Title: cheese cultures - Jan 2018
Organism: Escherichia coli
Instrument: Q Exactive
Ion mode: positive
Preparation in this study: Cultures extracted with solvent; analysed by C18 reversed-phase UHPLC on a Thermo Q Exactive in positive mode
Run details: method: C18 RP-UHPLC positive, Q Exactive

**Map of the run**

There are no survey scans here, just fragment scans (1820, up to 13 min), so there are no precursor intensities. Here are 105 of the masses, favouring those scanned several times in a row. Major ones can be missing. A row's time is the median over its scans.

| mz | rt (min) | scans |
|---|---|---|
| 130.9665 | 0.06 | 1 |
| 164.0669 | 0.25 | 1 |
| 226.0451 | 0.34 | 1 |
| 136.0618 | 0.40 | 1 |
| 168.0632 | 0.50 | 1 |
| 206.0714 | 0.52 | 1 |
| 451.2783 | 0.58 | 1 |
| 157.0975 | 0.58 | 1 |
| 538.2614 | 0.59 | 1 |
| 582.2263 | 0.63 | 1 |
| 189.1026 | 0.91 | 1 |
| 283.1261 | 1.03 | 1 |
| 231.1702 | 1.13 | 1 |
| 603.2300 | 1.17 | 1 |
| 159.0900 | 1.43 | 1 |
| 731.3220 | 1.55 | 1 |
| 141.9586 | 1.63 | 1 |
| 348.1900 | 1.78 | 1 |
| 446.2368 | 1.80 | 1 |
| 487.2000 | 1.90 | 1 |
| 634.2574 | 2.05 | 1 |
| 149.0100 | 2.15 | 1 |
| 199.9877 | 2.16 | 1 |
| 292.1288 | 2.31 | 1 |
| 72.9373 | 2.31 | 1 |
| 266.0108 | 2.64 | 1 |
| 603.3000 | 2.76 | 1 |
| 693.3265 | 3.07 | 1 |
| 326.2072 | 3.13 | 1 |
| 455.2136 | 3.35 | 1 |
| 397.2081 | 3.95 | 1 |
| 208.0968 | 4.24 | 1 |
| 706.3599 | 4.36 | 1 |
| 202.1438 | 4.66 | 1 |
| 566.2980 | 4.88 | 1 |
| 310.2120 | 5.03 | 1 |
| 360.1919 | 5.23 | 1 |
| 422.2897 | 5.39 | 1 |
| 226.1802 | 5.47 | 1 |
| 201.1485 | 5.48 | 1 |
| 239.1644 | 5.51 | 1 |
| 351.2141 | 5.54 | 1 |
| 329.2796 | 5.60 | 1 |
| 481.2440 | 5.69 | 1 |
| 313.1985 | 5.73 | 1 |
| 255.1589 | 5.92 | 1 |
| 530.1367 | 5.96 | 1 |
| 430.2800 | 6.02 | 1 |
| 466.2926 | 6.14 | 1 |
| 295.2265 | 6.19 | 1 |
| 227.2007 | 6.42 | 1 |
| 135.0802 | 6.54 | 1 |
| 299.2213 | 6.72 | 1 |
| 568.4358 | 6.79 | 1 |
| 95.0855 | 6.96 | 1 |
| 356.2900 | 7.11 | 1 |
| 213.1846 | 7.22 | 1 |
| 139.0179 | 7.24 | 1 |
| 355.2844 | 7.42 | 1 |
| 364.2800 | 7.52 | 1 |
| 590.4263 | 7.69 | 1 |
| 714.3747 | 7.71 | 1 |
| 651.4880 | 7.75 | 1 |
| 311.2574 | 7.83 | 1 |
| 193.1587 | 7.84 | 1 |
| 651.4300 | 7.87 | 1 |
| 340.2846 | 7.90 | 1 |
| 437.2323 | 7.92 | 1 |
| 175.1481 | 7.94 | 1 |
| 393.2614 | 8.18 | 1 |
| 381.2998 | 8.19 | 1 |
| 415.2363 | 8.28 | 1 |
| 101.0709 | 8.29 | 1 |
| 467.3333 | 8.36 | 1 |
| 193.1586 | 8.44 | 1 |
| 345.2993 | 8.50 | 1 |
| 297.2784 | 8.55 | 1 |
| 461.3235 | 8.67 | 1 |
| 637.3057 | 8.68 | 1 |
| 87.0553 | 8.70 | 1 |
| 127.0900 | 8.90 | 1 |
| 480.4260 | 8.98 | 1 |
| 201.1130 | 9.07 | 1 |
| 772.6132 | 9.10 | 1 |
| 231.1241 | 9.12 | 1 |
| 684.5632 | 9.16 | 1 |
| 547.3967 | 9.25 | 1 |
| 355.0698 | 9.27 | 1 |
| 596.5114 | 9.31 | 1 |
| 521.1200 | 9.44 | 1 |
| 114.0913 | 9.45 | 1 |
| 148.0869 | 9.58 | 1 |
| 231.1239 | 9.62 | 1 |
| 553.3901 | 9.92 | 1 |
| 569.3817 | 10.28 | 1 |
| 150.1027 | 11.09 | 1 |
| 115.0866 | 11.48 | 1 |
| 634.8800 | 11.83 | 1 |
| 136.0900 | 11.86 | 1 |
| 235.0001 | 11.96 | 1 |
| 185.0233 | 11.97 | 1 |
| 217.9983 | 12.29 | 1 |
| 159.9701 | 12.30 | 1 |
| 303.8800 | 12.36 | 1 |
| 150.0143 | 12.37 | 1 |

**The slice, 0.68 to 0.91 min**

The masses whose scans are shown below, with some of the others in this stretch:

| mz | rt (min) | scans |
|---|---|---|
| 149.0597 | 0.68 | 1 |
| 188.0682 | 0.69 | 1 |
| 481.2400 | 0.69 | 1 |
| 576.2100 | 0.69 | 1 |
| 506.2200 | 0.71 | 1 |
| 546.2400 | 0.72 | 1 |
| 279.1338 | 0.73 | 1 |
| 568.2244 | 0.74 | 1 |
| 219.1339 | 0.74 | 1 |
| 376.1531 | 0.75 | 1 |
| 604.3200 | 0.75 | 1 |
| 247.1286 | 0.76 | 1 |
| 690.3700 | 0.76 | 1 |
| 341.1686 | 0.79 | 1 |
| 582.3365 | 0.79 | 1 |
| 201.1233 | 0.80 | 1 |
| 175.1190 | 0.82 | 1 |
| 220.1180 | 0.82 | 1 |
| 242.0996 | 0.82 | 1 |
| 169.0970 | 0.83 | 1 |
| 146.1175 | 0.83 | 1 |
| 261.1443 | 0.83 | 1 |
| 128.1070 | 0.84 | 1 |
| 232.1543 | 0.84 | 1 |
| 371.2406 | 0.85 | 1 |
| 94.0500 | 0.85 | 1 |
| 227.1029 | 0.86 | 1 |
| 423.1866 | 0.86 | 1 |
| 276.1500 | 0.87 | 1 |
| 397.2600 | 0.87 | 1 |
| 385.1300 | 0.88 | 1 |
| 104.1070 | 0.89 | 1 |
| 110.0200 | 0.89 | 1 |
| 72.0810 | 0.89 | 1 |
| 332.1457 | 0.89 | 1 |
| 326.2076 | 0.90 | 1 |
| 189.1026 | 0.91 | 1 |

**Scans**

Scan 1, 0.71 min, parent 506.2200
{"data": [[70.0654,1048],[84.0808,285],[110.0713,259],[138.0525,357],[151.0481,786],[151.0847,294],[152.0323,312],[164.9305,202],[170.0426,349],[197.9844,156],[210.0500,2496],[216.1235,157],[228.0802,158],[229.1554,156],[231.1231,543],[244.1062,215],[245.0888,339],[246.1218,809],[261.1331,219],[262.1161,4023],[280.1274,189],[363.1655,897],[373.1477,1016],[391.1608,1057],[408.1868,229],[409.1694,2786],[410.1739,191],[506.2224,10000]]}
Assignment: Ion formula probably C21H33N5NaO8+. Another ion of the same compound would help confirm this. Confidence 0.75.
Assigned peaks:
- 506.2224: C21H33N5NaO8+ (precursor)
- 409.1694: C16H26N4NaO7+
- 391.1608: C18H23N4O6+
- 373.1477: C16H22N4NaO5+
- 280.1274: C11H19N3NaO4+
- 262.1161: C11H17N3NaO3+
- 246.1218: C11H17N3NaO2+
- 244.1062: C11H15N3NaO2+
- 170.0426: C5H9NNaO4+
- 152.0323: C5H7NNaO3+
- 151.0847: C6H12N2NaO+
- 151.0481: C5H8N2NaO2+
- 138.0525: C5H9NNaO2+
- 110.0713: C5H8N3+
- 84.0808: C5H10N+
- 70.0654: C4H8N+

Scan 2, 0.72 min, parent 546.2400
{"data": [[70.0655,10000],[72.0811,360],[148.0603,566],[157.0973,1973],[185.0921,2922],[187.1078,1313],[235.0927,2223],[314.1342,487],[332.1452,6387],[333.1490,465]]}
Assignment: Likely formula C22H35N5O11 ([M+H]+, ion C22H36N5O11+). Confidence 0.97. Class: Polypeptides.
Ranked candidates for C22H35N5O11 [M+H]+:
- CC(C)C(NC(=O)C(N)CC(=O)O)C(=O)N1CCCC1C(=O)NC(CO)C(=O)NC(CCC(=O)O)C(=O)O (in silico) 0.22
- something else 0.78
Assigned peaks:
- 332.1452: C13H22N3O7+
- 314.1342: C13H20N3O6+
- 235.0927: C8H15N2O6+
- 187.1078: C8H15N2O3+
- 185.0921: C8H13N2O3+
- 157.0973: C7H13N2O2+
- 148.0603: C5H10NO4+
- 70.0655: C4H8N+

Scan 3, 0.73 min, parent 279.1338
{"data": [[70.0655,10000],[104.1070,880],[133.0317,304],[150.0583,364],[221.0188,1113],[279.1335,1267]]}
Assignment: Likely prolyltyrosine, O=C(O)C(Cc1ccc(O)cc1)NC(=O)C1CCCN1 or a close isomer (C14H18N2O4, [M+H]+). Confidence 0.77. Class: Carboxylic acids and derivatives.
Assigned peaks:
- 279.1335: C14H19N2O4+ (precursor)
- 104.1070: C5H14NO+
- 70.0655: C4H8N+

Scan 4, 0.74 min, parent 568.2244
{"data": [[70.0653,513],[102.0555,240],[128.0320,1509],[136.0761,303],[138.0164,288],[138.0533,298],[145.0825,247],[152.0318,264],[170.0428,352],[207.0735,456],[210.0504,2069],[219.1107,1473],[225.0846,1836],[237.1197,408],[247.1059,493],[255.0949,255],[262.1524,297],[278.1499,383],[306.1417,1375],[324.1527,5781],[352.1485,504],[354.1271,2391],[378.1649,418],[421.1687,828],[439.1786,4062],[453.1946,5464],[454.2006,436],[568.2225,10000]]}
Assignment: Likely formula C22H35N5O11 ([M+Na]+, ion C22H35N5NaO11+). Confidence 0.88. Class: Polypeptides.
Ranked candidates for C22H35N5O11 [M+Na]+:
- CC(C)C(NC(=O)C(N)CC(=O)O)C(=O)N1CCCC1C(=O)NC(CO)C(=O)NC(CCC(=O)O)C(=O)O (in silico) 0.12
- something else 0.88
Assigned peaks:
- 568.2225: C22H35N5NaO11+ (precursor)
- 453.1946: C18H30N4NaO8+
- 439.1786: C17H28N4NaO8+
- 352.1485: C14H23N3NaO6+
- 278.1499: C14H20N3O3+
- 262.1524: C12H21N3NaO2+
- 255.0949: C9H16N2NaO5+
- 247.1059: C11H16N2NaO3+
- 237.1197: C7H17N4O5+
- 225.0846: C8H14N2NaO4+
- 219.1107: C10H16N2NaO2+
- 210.0504: C8H8N3O4+
- 207.0735: C8H12N2NaO3+
- 152.0318: C5H7NNaO3+
- 138.0533: C5H9NNaO2+
- 138.0164: C4H5NNaO3+
- 136.0761: C8H10NO+
- 128.0320: C3H7NNaO3+
- 102.0555: C4H8NO2+
- 70.0653: C4H8N+

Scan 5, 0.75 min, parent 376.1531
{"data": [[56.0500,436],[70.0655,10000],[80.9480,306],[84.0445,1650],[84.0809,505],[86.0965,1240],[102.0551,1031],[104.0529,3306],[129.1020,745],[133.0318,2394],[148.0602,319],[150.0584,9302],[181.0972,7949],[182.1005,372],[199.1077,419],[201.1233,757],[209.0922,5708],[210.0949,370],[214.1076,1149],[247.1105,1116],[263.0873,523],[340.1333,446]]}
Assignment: Likely formula C15H25N3O6S ([M+H]+, ion C15H26N3O6S+). Confidence 0.92.
Ranked candidates for C15H25N3O6S [M+H]+:
- Glu-Pro-Met, CSCCC(NC(=O)C1CCCN1C(=O)C(N)CCC(=O)O)C(=O)O 0.14
- something else 0.86
Assigned peaks:
- 340.1333: C15H22N3O4S+
- 247.1105: C10H19N2O3S+
- 214.1076: C10H16NO4+
- 209.0922: C10H13N2O3+
- 201.1233: C9H17N2O3+
- 199.1077: C9H15N2O3+
- 181.0972: C9H13N2O2+
- 150.0584: C5H12NO2S+
- 133.0318: C5H9O2S+
- 129.1020: C6H13N2O+
- 104.0529: C4H10NS+
- 102.0551: C4H8NO2+
- 86.0965: C5H12N+
- 84.0809: C5H10N+
- 84.0445: C4H6NO+
- 70.0655: C4H8N+
- 56.0500: C3H6N+

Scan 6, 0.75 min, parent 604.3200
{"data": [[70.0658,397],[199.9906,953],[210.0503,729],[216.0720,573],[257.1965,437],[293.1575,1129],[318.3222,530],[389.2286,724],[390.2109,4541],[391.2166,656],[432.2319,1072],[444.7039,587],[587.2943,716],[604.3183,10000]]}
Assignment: Likely formula C25H43N9O7 ([M+Na]+, ion C25H43N9NaO7+). Another ion of the same compound would help confirm this. Confidence 0.79.
Assigned peaks:
- 604.3183: C25H43N9NaO7+ (precursor)
- 257.1965: C12H25N4O2+
- 199.9906: C3H3N3NaO6+
- 70.0658: C4H8N+

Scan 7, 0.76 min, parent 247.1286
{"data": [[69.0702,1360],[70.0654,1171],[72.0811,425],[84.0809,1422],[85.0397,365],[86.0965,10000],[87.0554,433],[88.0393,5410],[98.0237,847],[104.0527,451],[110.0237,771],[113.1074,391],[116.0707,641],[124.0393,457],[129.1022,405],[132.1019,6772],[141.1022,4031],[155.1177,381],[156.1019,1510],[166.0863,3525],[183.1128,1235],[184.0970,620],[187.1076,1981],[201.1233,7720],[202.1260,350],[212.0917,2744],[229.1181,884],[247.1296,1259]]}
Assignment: Putatively aspartylleucine (C10H18N2O5, [M+H]+): CC(C)CC(NC(=O)C(N)CC(=O)O)C(=O)O A positional isomer or stereoisomer could give the same spectrum.
Assigned peaks:
- 247.1296: C10H19N2O5+ (precursor)
- 229.1181: C10H17N2O4+
- 212.0917: C10H14NO4+
- 201.1233: C9H17N2O3+
- 187.1076: C8H15N2O3+
- 184.0970: C9H14NO3+
- 183.1128: C9H15N2O2+
- 166.0863: C9H12NO2+
- 156.1019: C8H14NO2+
- 155.1177: C8H15N2O+
- 141.1022: C7H13N2O+
- 132.1019: C6H14NO2+
- 129.1022: C6H13N2O+
- 124.0393: C6H6NO2+
- 116.0707: C5H10NO2+
- 113.1074: C6H13N2+
- 110.0237: C5H4NO2+
- 98.0237: C4H4NO2+
- 88.0393: C3H6NO2+
- 87.0554: C3H7N2O+
- 86.0965: C5H12N+
- 85.0397: C3H5N2O+
- 84.0809: C5H10N+
- 72.0811: C4H10N+
- 70.0654: C4H8N+
- 69.0702: C5H9+

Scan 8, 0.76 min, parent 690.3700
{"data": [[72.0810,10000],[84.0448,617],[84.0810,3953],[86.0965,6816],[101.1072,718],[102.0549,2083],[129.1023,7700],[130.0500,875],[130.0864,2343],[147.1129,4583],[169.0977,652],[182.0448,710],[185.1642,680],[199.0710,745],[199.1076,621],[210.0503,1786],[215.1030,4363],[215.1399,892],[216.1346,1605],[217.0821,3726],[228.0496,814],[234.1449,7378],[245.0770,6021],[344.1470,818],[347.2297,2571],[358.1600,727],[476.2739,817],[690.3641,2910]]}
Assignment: Small ions: 147.1129 C6H15N2O2+, 130.0864 C6H12NO2+, 130.0500 C5H8NO3+, 129.1023 C6H13N2O+, 102.0549 C4H8NO2+, 101.1072 C5H13N2+, 86.0965 C5H12N+, 84.0810 C5H10N+, 84.0448 C4H6NO+, 72.0810 C4H10N+. Often a marker: 86.0965 (leucine or isoleucine immonium), 84.0810 (lysine or pipecolate immonium); isomers are possible.

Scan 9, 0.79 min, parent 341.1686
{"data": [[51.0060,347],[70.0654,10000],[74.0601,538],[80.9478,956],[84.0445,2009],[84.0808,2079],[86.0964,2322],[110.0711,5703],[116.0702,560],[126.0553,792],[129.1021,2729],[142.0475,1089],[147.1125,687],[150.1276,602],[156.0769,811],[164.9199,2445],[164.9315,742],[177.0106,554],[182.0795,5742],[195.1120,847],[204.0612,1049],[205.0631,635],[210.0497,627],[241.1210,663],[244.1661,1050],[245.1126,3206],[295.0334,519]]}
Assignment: Small ions: 156.0769 C6H10N3O2+, 150.1276 C10H16N+, 147.1125 C6H15N2O2+, 129.1021 C6H13N2O+, 126.0553 C6H8NO2+, 116.0702 C5H10NO2+, 110.0711 C5H8N3+, 86.0964 C5H12N+, 84.0808 C5H10N+, 84.0445 C4H6NO+, 74.0601 C3H8NO+, 70.0654 C4H8N+. Often a marker: 110.0711 (histidine immonium), 86.0964 (leucine or isoleucine immonium), 84.0808 (lysine or pipecolate immonium); isomers are possible.

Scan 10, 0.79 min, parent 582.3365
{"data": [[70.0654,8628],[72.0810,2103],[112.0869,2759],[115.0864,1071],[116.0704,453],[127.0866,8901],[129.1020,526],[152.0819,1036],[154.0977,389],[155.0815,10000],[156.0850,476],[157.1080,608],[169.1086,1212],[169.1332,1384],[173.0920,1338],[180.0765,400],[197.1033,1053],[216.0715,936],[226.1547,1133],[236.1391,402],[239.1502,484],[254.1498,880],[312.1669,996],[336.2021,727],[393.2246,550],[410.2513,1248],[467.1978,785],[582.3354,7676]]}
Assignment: Appears at about the same time as scan 6, and the two masses fit one molecule, C25H43N9O7, as [M+Na]+ there and [M+H]+ here. That would make the ion C25H44N9O7+.
Assigned peaks:
- 582.3354: C25H44N9O7+ (precursor)
- 467.1978: C18H27N8O7+
- 410.2513: C18H32N7O4+
- 393.2246: C18H29N6O4+
- 254.1498: C12H20N3O3+
- 239.1502: C11H19N4O2+
- 236.1391: C12H18N3O2+
- 226.1547: C11H20N3O2+
- 197.1033: C8H13N4O2+
- 180.0765: C8H10N3O2+
- 173.0920: C7H13N2O3+
- 169.1332: C9H17N2O+
- 169.1086: C7H13N4O+
- 157.1080: C6H13N4O+
- 155.0815: C7H11N2O2+
- 152.0819: C7H10N3O+
- 129.1020: C6H13N2O+
- 127.0866: C6H11N2O+
- 116.0704: C5H10NO2+
- 115.0864: C5H11N2O+
- 112.0869: C5H10N3+
- 72.0810: C4H10N+
- 70.0654: C4H8N+

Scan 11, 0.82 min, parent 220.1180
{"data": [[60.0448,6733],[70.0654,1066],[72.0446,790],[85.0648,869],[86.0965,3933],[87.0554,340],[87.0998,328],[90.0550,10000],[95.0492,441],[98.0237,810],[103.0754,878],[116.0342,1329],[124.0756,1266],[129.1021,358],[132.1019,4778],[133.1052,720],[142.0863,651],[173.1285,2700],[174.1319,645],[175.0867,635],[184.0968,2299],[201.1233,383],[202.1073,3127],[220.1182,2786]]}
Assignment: Level 3: C9H17NO5 | [M+H]+ | pantothenic acid or isomer | CC(C)(CO)C(O)C(=O)NCCC(=O)O. Class: Organic oxygen compounds > Organooxygen compounds.
Assigned peaks:
- 220.1182: C9H18NO5+ (precursor)
- 202.1073: C9H16NO4+
- 184.0968: C9H14NO3+
- 142.0863: C7H12NO2+
- 124.0756: C7H10NO+
- 116.0342: C4H6NO3+
- 103.0754: C5H11O2+
- 98.0237: C4H4NO2+
- 95.0492: C6H7O+
- 90.0550: C3H8NO2+
- 86.0965: C5H12N+
- 85.0648: C5H9O+
- 72.0446: C3H6NO+

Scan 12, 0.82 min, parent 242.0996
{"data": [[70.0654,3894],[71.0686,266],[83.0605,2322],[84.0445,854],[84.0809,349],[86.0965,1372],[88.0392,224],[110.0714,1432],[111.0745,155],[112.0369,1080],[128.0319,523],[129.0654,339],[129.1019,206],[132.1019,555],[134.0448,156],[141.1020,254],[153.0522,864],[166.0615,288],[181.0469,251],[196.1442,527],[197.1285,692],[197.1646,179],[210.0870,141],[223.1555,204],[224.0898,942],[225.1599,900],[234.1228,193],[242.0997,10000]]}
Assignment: Elutes with scan 11, and the two masses fit one molecule, C9H17NO5, as [M+H]+ there and [M+Na]+ here. Tentatively pantothenic acid, CC(C)(CO)C(O)C(=O)NCCC(=O)O (C9H17NO5, [M+Na]+). A better scan would help confirm this. Confidence 0.61.
Ranked candidates for C9H17NO5 [M+Na]+:
- pantothenic acid, CC(C)(CO)C(O)C(=O)NCCC(=O)O 0.61
- something else 0.39
Assigned peaks:
- 242.0997: C9H17NNaO5+ (precursor)
- 224.0898: C9H15NNaO4+
- 181.0469: C7H10NaO4+
- 153.0522: C6H10NaO3+
- 132.1019: C6H14NO2+
- 128.0319: C3H7NNaO3+
- 112.0369: C3H7NNaO2+
- 88.0392: C3H6NO2+
- 86.0965: C5H12N+
- 84.0809: C5H10N+
- 84.0445: C4H6NO+
- 70.0654: C4H8N+

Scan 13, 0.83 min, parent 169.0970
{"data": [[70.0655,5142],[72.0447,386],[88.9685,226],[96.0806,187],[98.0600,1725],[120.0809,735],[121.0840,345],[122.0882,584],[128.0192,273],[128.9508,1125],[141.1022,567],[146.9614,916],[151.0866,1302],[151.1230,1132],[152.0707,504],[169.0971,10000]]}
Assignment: Tentatively Cyclo(-Ala-Pro), CC1N=C(O)C2CCCN2C1=O (C8H12N2O2, [M+H]+). Confidence 0.61.
Ranked candidates for C8H12N2O2 [M+H]+:
- Cyclo(-Ala-Pro), CC1N=C(O)C2CCCN2C1=O 0.61
- something else 0.39
Assigned peaks:
- 169.0971: C8H13N2O2+ (precursor)
- 152.0707: C8H10NO2+
- 151.0866: C8H11N2O+
- 141.1022: C7H13N2O+
- 98.0600: C5H8NO+
- 72.0447: C3H6NO+
- 70.0655: C4H8N+

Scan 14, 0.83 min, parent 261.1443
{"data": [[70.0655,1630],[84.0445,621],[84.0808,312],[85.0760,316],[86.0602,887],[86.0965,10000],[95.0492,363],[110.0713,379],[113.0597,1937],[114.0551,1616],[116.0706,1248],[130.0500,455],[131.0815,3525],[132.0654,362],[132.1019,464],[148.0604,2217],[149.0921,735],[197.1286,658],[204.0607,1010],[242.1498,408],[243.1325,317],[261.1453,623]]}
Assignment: [M+H]+ of C11H20N2O5; a weak lead is Leu-Glu, CC(C)CC(N)C(=O)NC(CCC(=O)O)C(=O)O or something close to it. Confidence 0.56. Class: Carboxylic acids and derivatives.
Assigned peaks:
- 261.1453: C11H21N2O5+ (precursor)
- 197.1286: C10H17N2O2+
- 149.0921: C5H13N2O3+
- 148.0604: C5H10NO4+
- 132.1019: C6H14NO2+
- 131.0815: C5H11N2O2+
- 130.0500: C5H8NO3+
- 116.0706: C5H10NO2+
- 114.0551: C5H8NO2+
- 113.0597: C6H9O2+
- 86.0965: C5H12N+
- 86.0602: C4H8NO+
- 84.0445: C4H6NO+
- 70.0655: C4H8N+

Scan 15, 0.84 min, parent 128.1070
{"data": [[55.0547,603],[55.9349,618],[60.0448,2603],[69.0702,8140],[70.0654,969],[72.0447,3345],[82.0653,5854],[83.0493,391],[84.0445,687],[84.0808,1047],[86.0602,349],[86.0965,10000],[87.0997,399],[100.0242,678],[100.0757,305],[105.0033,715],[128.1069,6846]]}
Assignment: Composition C7H14NO+; not identified further. Confidence 0.99.
Assigned peaks:
- 128.1069: C7H14NO+ (precursor)
- 86.0965: C5H12N+
- 84.0808: C5H10N+
- 84.0445: C4H6NO+
- 82.0653: C5H8N+
- 72.0447: C3H6NO+
- 70.0654: C4H8N+
- 69.0702: C5H9+
- 60.0448: C2H6NO+
- 55.0547: C4H7+

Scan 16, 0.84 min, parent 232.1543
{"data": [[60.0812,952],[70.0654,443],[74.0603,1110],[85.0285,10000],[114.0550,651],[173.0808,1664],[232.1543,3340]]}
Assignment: C11H22NO4, seen as [M]+: CAR 4:0. Branching and the place of the chain on the backbone are not determined.
Assigned peaks:
- 232.1543: C11H22NO4+ (precursor)
- 173.0808: C8H13O4+
- 85.0285: C4H5O2+
- 60.0812: C3H10N+

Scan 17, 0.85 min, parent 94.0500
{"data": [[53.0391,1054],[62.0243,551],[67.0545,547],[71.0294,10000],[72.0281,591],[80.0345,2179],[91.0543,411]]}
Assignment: Ion formula probably C2H8NO3+. Another ion of the same compound would help confirm this. Much of the strong signal is not assigned to this ion.

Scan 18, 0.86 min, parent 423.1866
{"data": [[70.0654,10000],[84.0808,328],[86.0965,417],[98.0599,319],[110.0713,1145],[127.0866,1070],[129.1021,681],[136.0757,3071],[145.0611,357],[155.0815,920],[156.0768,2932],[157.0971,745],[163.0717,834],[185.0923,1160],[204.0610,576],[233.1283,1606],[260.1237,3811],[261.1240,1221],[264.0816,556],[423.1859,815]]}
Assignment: Formula candidates: C19H27N4O7+, score 0.56. The first would be C19H26N4O7 as [M+H]+. Assuming C19H27N4O7+: assigned product ions: 264.0816 C8H14N3O7+, 261.1240 C14H17N2O3+, 260.1237 C10H18N3O5+, 233.1283 C13H17N2O2+, 204.0610 C6H10N3O5+, 185.0923 C8H13N2O3+, 163.0717 C5H11N2O4+, 157.0971 C7H13N2O2+, 156.0768 C6H10N3O2+, 155.0815 C7H11N2O2+, 136.0757 C8H10NO+, 129.1021 C6H13N2O+, 127.0866 C6H11N2O+, 110.0713 C5H8N3+, 86.0965 C5H12N+, 70.0654 C4H8N+.

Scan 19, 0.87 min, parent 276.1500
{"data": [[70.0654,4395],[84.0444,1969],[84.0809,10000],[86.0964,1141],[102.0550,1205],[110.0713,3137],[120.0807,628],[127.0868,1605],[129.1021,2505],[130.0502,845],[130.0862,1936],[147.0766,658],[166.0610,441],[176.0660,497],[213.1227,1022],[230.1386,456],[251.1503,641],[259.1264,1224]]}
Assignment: Formula candidates: C18H18N3+, score 0.55. The first would be C18H17N3 as [M+H]+. Assuming C18H18N3+: fragment formulas: 120.0807 C8H10N+, 110.0713 C5H8N3+, 84.0809 C5H10N+, 70.0654 C4H8N+.

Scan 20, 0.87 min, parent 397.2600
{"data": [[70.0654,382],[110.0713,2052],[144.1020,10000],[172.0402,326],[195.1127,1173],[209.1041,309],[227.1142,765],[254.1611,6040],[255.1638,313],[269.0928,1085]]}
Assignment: Small ions: 144.1020 C7H14NO2+, 110.0713 C5H8N3+. Often a marker: 110.0713 (histidine immonium); isomers are possible.

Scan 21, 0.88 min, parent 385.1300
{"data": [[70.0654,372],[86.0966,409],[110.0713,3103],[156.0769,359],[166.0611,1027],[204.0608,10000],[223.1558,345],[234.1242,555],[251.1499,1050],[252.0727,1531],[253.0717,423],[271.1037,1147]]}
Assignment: Small ions: 110.0713 C5H8N3+. Often a marker: 110.0713 (histidine immonium); isomers are possible. Formula candidates: C14H21N6O5S+, score 0.09.

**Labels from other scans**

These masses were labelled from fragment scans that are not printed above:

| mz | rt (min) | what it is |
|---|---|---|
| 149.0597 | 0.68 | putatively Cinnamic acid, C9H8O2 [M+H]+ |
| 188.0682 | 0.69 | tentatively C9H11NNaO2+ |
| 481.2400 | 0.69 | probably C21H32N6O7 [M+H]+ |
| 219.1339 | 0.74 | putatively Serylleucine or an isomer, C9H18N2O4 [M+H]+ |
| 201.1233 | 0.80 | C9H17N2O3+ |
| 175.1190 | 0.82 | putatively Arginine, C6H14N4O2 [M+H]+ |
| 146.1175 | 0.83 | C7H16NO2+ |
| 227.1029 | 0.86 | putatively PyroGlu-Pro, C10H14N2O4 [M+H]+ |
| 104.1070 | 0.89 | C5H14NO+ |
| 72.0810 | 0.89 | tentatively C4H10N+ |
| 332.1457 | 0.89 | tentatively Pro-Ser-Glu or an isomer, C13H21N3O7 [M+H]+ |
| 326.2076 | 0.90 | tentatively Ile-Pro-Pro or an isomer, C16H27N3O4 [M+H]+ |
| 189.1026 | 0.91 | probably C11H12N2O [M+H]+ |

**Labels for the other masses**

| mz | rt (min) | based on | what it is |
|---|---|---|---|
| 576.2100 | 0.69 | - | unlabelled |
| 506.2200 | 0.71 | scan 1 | tentatively C21H33N5NaO8+ |
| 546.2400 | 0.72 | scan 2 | probably C22H35N5O11 [M+H]+ |
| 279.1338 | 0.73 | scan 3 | likely prolyltyrosine or an isomer, C14H18N2O4 [M+H]+ |
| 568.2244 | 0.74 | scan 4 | probably C22H35N5O11 [M+Na]+ |
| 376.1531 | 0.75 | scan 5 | probably C15H25N3O6S [M+H]+ |
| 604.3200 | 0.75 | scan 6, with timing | probably [M+Na]+ of the molecule that gives 582.3365 (C25H43N9O7) |
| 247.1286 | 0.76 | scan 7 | putatively aspartylleucine or an isomer, C10H18N2O5 [M+H]+ |
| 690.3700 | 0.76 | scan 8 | unlabelled |
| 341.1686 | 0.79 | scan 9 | unlabelled |
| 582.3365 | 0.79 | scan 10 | probably C25H43N9O7 [M+H]+ |
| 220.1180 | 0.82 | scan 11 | tentatively pantothenic acid or an isomer, C9H17NO5 [M+H]+ |
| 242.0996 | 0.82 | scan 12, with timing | probably [M+Na]+ of the molecule that gives 220.1180 (tentatively pantothenic acid or an isomer) |
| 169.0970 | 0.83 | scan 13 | tentatively Cyclo(-Ala-Pro), C8H12N2O2 [M+H]+ |
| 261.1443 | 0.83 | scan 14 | tentatively Leu-Glu or an isomer, C11H20N2O5 [M+H]+ |
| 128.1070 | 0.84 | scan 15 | C7H14NO+ |
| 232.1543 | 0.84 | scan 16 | putatively CAR 4:0, C11H22NO4 [M]+ |
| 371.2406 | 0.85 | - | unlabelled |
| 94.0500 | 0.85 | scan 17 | tentatively C2H8NO3+ (the spectrum may be mixed) |
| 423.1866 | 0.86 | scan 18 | unlabelled |
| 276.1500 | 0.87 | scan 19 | unlabelled |
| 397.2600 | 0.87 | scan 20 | unlabelled |
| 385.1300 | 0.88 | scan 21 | unlabelled |
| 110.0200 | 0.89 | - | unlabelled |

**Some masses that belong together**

- At 0.79 min, 2 masses probably come from one molecule, C25H43N9O7: 582.3365 [M+H]+ and 604.3200 [M+Na]+.
- At 0.82 min, 2 masses probably come from one molecule, tentatively pantothenic acid or an isomer (C9H17NO5): 220.1180 [M+H]+ and 242.0996 [M+Na]+.